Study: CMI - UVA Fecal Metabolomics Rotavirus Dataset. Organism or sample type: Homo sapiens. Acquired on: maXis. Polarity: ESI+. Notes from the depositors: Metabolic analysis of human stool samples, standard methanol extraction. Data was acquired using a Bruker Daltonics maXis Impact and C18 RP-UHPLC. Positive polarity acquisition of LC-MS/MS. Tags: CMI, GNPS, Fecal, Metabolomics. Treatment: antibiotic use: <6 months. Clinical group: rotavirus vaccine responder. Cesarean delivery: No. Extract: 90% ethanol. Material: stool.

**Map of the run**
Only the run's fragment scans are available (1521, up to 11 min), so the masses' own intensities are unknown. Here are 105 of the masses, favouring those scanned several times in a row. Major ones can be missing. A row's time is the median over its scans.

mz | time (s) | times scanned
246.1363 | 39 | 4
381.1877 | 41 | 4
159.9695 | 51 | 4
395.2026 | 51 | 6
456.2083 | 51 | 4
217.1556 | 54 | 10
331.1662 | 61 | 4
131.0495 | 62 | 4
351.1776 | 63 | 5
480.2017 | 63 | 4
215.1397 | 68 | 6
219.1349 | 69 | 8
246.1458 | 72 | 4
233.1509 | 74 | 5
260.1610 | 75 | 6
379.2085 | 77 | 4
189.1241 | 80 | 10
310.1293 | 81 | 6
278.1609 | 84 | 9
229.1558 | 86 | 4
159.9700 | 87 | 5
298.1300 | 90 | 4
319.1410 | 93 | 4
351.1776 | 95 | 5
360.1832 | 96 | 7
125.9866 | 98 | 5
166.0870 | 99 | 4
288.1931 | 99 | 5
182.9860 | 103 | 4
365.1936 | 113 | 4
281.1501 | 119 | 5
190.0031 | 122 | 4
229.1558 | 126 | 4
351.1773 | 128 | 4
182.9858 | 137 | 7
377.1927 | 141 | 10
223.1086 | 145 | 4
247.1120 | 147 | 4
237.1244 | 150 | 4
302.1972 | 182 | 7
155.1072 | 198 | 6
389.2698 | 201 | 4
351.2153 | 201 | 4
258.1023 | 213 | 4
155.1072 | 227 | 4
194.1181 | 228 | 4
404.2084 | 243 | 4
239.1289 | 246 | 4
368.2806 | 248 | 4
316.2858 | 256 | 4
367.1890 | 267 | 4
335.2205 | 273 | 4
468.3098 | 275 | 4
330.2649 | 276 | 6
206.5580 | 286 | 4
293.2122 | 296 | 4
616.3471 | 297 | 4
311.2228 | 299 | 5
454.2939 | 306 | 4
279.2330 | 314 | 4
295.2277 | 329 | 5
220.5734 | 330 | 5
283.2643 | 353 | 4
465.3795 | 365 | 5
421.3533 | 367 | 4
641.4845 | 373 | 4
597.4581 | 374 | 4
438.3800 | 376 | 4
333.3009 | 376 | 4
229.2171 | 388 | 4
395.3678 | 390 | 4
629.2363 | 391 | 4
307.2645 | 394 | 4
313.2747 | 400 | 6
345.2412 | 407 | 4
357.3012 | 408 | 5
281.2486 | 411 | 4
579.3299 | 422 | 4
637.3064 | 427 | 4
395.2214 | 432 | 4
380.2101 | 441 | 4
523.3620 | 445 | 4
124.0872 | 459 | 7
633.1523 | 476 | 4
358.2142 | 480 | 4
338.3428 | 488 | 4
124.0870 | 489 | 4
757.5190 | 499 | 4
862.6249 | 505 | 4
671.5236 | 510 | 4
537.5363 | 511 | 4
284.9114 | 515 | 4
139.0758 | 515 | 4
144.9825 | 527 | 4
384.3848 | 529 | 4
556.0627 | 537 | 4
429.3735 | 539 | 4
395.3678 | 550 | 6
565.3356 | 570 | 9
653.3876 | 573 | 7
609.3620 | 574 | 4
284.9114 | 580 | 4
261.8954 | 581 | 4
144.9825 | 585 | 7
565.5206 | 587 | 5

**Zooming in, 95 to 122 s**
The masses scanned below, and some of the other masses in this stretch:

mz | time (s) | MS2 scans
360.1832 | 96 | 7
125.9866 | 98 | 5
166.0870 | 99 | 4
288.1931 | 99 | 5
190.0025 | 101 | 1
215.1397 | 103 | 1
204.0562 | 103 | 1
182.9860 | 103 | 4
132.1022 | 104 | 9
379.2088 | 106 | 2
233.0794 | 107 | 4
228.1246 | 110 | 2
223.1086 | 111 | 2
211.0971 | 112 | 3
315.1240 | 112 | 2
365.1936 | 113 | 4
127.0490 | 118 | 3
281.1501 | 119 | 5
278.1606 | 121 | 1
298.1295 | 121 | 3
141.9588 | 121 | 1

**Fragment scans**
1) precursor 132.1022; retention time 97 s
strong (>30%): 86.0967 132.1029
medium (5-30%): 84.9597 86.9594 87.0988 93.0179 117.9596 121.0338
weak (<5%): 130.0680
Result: Tentatively Leucine, CC(C)CC(N)C(=O)O or a related isomer (C6H13NO2, [M+H]+). Likely class: Carboxylic acids and derivatives.
Peaks:
86.0967 C5H12N+
132.1029 precursor

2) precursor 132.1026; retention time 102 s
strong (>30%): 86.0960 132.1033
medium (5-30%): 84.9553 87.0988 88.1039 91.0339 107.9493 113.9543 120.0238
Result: Tentatively Leucine, CC(C)CC(N)C(=O)O or a related isomer (C6H13NO2, [M+H]+). This scan alone may not settle the call.
Peaks:
86.0960 C5H12N+
132.1033 precursor

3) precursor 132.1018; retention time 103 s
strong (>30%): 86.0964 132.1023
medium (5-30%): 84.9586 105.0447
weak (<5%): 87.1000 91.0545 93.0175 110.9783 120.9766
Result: Tentatively Leucine, CC(C)CC(N)C(=O)O or a related isomer (C6H13NO2, [M+H]+). Likely class: Carboxylic acids and derivatives. This scan alone may not settle the call.
Peaks:
86.0964 C5H12N+
132.1023 precursor

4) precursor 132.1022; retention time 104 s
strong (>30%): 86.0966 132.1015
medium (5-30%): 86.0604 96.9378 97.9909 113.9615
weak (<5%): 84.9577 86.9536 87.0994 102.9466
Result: Tentatively Leucine, CC(C)CC(N)C(=O)O or a related isomer (C6H13NO2, [M+H]+).
Peaks:
86.0604 C4H8NO+
86.0966 C5H12N+
132.1015 precursor

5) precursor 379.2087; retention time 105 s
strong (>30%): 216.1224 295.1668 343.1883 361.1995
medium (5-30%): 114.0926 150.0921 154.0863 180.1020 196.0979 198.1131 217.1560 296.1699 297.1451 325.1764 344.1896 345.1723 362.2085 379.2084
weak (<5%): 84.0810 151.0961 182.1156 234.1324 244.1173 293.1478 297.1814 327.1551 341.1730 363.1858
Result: C16H31N2O8+; most likely C16H30N2O8 as [M+H]+. No structure assigned.
Peaks:
150.0921 C9H12NO+
154.0863 C8H12NO2+
180.1020 C10H14NO2+
196.0979 C10H14NO3+
198.1131 C10H16NO3+
216.1224 C10H18NO4+
217.1560 C10H21N2O3+
295.1668 C15H23N2O4+
297.1451 C14H21N2O5+
325.1764 C16H25N2O5+
343.1883 C16H27N2O6+
379.2084 precursor
Candidates for C16H30N2O8 [M+H]+, with the chance of each:
CC(C)C(NC(=O)C(NCC(=O)C(O)C(O)C(O)CO)C(C)C)C(=O)O (in silico), p=0.15
CC(C)C(NC(=O)C(NCC1(O)OCC(O)C(O)C1O)C(C)C)C(=O)O (in silico), p=0.04
none of these, p=0.81

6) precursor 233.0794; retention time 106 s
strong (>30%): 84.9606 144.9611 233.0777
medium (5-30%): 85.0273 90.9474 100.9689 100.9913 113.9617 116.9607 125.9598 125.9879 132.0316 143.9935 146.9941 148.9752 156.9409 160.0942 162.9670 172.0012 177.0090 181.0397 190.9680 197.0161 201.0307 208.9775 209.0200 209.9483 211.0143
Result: Best ion formula, uncertain: C11H14NaO4+. This ion alone may not settle the call. Much of the strong signal is not assigned to this ion.

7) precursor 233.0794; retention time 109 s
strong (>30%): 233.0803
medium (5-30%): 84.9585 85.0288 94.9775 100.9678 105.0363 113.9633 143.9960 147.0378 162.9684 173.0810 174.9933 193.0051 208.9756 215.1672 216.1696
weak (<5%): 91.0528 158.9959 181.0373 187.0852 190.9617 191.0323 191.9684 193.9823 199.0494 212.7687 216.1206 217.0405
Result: Neutral losses: C3H6 to 191.0323. Small ions: 85.0288 C4H5O2+. Formula: undetermined. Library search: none.

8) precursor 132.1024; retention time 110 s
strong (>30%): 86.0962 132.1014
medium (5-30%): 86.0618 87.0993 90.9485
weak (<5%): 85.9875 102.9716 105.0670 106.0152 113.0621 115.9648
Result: Tentatively Leucine, CC(C)CC(N)C(=O)O or a related isomer (C6H13NO2, [M+H]+). This scan alone may not settle the call.
Peaks:
86.0962 C5H12N+
132.1014 precursor

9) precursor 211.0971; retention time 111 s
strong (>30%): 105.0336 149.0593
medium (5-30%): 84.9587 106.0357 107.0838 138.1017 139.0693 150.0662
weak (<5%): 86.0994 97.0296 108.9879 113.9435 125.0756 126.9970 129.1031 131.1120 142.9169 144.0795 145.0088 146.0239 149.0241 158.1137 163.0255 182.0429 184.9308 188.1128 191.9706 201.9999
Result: Likely 2-(2-Hydroxyethoxy)ethyl benzoate, O=C(OCCOCCO)c1ccccc1 (C11H14O4, [M+H]+). Likely class: Benzene and substituted derivatives. This scan alone may not settle the call.
Peaks:
105.0336 C7H5O+ benzoyl
149.0593 C9H9O2+ (*CCOC(=O)c1ccccc1)
Candidates for C11H14O4 [M+H]+, with the chance of each:
2-(2-Hydroxyethoxy)ethyl benzoate, O=C(OCCOCCO)c1ccccc1, p=0.77
none of these, p=0.23

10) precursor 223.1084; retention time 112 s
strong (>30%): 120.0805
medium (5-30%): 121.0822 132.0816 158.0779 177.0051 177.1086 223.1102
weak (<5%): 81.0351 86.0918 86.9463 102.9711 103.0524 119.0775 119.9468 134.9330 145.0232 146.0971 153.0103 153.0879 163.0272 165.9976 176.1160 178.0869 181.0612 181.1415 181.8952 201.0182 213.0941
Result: C11H15N2O3+; most likely C11H14N2O3 as [M+H]+. No structure assigned. Likely class: Carboxylic acids and derivatives.
Peaks:
120.0805 C8H10N+
132.0816 C9H10N+
146.0971 C10H12N+
178.0869 C10H12NO2+
181.0612 C8H9N2O3+
223.1102 precursor

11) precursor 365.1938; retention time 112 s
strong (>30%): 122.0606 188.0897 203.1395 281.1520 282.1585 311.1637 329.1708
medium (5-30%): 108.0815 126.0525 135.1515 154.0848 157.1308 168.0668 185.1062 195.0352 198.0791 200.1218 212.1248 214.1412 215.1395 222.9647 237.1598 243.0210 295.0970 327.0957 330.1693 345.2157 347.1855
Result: Neutral losses: C6H10O5 to 203.1395. Small ions: 122.0606 C7H8NO+, 108.0815 C7H10N+. Formula: undetermined. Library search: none.

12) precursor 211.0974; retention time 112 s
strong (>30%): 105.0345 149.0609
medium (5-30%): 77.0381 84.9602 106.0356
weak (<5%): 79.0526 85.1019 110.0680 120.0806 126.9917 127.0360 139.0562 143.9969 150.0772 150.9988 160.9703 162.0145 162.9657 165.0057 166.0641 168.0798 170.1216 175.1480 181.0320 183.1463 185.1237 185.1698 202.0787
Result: C11H15O4+; most likely C11H14O4 as [M+H]+. No structure assigned.
Peaks:
77.0381 C6H5+
105.0345 C7H5O+
149.0609 C9H9O2+
Candidates for C11H14O4 [M+H]+, with the chance of each:
2-(2-Hydroxyethoxy)ethyl benzoate, O=C(OCCOCCO)c1ccccc1, p=0.48
2-(methoxymethoxy)ethyl benzoate, COCOCCOC(=O)c1ccccc1, p=0.05
none of these, p=0.47

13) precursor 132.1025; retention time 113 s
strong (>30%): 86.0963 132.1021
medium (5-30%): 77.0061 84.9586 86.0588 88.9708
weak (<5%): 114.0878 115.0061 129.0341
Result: C6H14NO2+; most likely C6H13NO2 as [M+H]+. No structure assigned. Likely class: Carboxylic acids and derivatives. This scan alone may not settle the call.
Peaks:
86.0963 C5H12N+
132.1021 precursor
Candidates for C6H13NO2 [M+H]+, with the chance of each:
Leucine, CC(C)CC(N)C(=O)O, p=0.15
Isoleucine, CCC(C)C(N)C(=O)O, p=0.04
N-Methylvaline, CNC(C(=O)O)C(C)C, p=0.03
none of these, p=0.78

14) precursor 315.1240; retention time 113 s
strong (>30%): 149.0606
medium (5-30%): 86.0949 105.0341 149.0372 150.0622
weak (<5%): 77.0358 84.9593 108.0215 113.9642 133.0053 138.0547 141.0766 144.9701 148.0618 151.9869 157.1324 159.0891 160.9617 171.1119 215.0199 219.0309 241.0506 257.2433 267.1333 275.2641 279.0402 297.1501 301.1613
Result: Tentatively Diethylene glycol dibenzoate, O=C(OCCOCCOC(=O)c1ccccc1)c1ccccc1 or a related isomer (C18H18O5, [M+H]+). This scan alone may not settle the call.
Peaks:
105.0341 C7H5O+
149.0606 C9H9O2+
Candidates for C18H18O5 [M+H]+, with the chance of each:
Diethylene glycol dibenzoate, O=C(OCCOCCOC(=O)c1ccccc1)c1ccccc1, p=0.39
2-[2-(2-benzoyloxyethoxy)ethyl]benzoic acid, O=C(OCCOCCc1ccccc1C(=O)O)c1ccccc1, p=0.04
none of these, p=0.57

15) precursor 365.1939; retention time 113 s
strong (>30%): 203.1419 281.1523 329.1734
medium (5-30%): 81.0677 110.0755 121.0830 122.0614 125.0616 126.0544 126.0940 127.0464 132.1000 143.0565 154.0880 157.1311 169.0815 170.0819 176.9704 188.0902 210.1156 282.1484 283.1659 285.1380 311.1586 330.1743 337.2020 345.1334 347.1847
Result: Neutral losses: 2 H2O to 329.1734. Small ions: 170.0819 C8H12NO3+. Formula: undetermined. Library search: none.

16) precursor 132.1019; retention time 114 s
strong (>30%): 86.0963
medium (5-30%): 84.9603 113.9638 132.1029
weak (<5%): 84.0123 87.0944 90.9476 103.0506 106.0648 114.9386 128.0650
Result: C6H14NO2+; most likely C6H13NO2 as [M+H]+. No structure assigned. Likely class: Carboxylic acids and derivatives. This scan alone may not settle the call.
Peaks:
86.0963 C5H12N+
132.1029 precursor
Candidates for C6H13NO2 [M+H]+, with the chance of each:
Leucine, CC(C)CC(N)C(=O)O, p=0.44
Isoleucine, CCC(C)C(N)C(=O)O, p=0.06
none of these, p=0.50

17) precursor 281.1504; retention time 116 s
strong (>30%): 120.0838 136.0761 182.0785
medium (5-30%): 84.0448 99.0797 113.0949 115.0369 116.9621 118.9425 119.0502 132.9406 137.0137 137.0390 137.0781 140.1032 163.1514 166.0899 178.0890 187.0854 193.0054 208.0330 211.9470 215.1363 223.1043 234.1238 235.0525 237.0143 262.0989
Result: Best ion formula, uncertain: C14H21N2O4+. Much of the strong signal is not assigned to this ion.

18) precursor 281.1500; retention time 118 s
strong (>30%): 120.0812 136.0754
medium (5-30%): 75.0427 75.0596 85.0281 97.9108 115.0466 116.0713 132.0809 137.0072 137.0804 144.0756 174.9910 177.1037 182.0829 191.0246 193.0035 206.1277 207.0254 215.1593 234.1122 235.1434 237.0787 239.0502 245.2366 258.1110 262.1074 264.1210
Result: Tentatively Tyrosyl-Valine, CC(C)C(NC(=O)C(N)Cc1ccc(O)cc1)C(=O)O or a related isomer (C14H20N2O4, [M+H]+).
Peaks:
85.0281 C4H5O2+
116.0713 C5H10NO2+
120.0812 C8H10N+
132.0809 C9H10N+
136.0754 C8H10NO+
234.1122 C13H16NO3+
235.1434 C13H19N2O2+
Candidates for C14H20N2O4 [M+H]+, with the chance of each:
Tyrosyl-Valine, CC(C)C(NC(=O)C(N)Cc1ccc(O)cc1)C(=O)O, p=0.15
CCCC(NC(=O)C(N)Cc1ccc(O)cc1)C(=O)O (in silico), p=0.05
CCCC(N)C(=O)NC(Cc1ccc(O)cc1)C(=O)O, p=0.05
none of these, p=0.75

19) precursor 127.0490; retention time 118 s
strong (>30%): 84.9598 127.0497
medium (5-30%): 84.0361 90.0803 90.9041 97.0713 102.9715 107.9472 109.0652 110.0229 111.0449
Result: Neutral losses: NH3 to 110.0229. Formula: undetermined. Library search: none.

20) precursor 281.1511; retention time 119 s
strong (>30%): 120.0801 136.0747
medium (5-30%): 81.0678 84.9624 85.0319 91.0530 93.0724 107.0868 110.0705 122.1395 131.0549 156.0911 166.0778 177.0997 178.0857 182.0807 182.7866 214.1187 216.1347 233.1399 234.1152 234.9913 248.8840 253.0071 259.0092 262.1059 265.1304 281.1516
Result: Best ion formula, uncertain: C14H21N2O4+.

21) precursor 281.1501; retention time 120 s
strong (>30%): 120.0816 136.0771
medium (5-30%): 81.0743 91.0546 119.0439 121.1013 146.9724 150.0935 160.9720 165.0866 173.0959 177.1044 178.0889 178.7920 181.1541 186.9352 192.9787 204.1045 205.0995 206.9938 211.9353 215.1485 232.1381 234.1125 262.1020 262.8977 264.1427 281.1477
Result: Ion formula C14H21N2O4+; adduct and structure open. This scan alone may not settle the call.

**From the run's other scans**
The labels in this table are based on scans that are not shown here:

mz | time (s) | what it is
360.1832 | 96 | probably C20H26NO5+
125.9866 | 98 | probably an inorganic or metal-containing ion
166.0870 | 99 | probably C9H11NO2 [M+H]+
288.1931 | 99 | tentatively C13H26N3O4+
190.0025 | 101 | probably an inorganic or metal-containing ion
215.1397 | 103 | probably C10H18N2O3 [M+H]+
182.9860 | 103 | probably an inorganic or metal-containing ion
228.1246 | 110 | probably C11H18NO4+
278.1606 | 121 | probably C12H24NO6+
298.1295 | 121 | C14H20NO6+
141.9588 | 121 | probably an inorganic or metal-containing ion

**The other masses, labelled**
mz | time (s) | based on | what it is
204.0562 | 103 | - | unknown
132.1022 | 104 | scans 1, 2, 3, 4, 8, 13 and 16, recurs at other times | tentatively Leucine or an isomer, C6H13NO2 [M+H]+ (perhaps background, or a peak's tail)
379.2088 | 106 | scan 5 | probably C16H30N2O8 [M+H]+
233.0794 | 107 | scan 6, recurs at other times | tentatively C11H14NaO4+ (the spectrum may be mixed) (perhaps background, or a peak's tail)
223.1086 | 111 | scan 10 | probably C11H14N2O3 [M+H]+
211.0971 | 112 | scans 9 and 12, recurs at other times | likely 2-(2-Hydroxyethoxy)ethyl benzoate, C11H14O4 [M+H]+, usually a lab contaminant (perhaps background, or a peak's tail)
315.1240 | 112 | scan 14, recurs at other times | tentatively Diethylene glycol dibenzoate or an isomer, C18H18O5 [M+H]+, usually a lab contaminant (perhaps background, or a peak's tail)
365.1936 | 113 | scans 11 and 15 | unknown
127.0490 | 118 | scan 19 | unknown
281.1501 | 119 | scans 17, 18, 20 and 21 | tentatively Tyrosyl-Valine or an isomer, C14H20N2O4 [M+H]+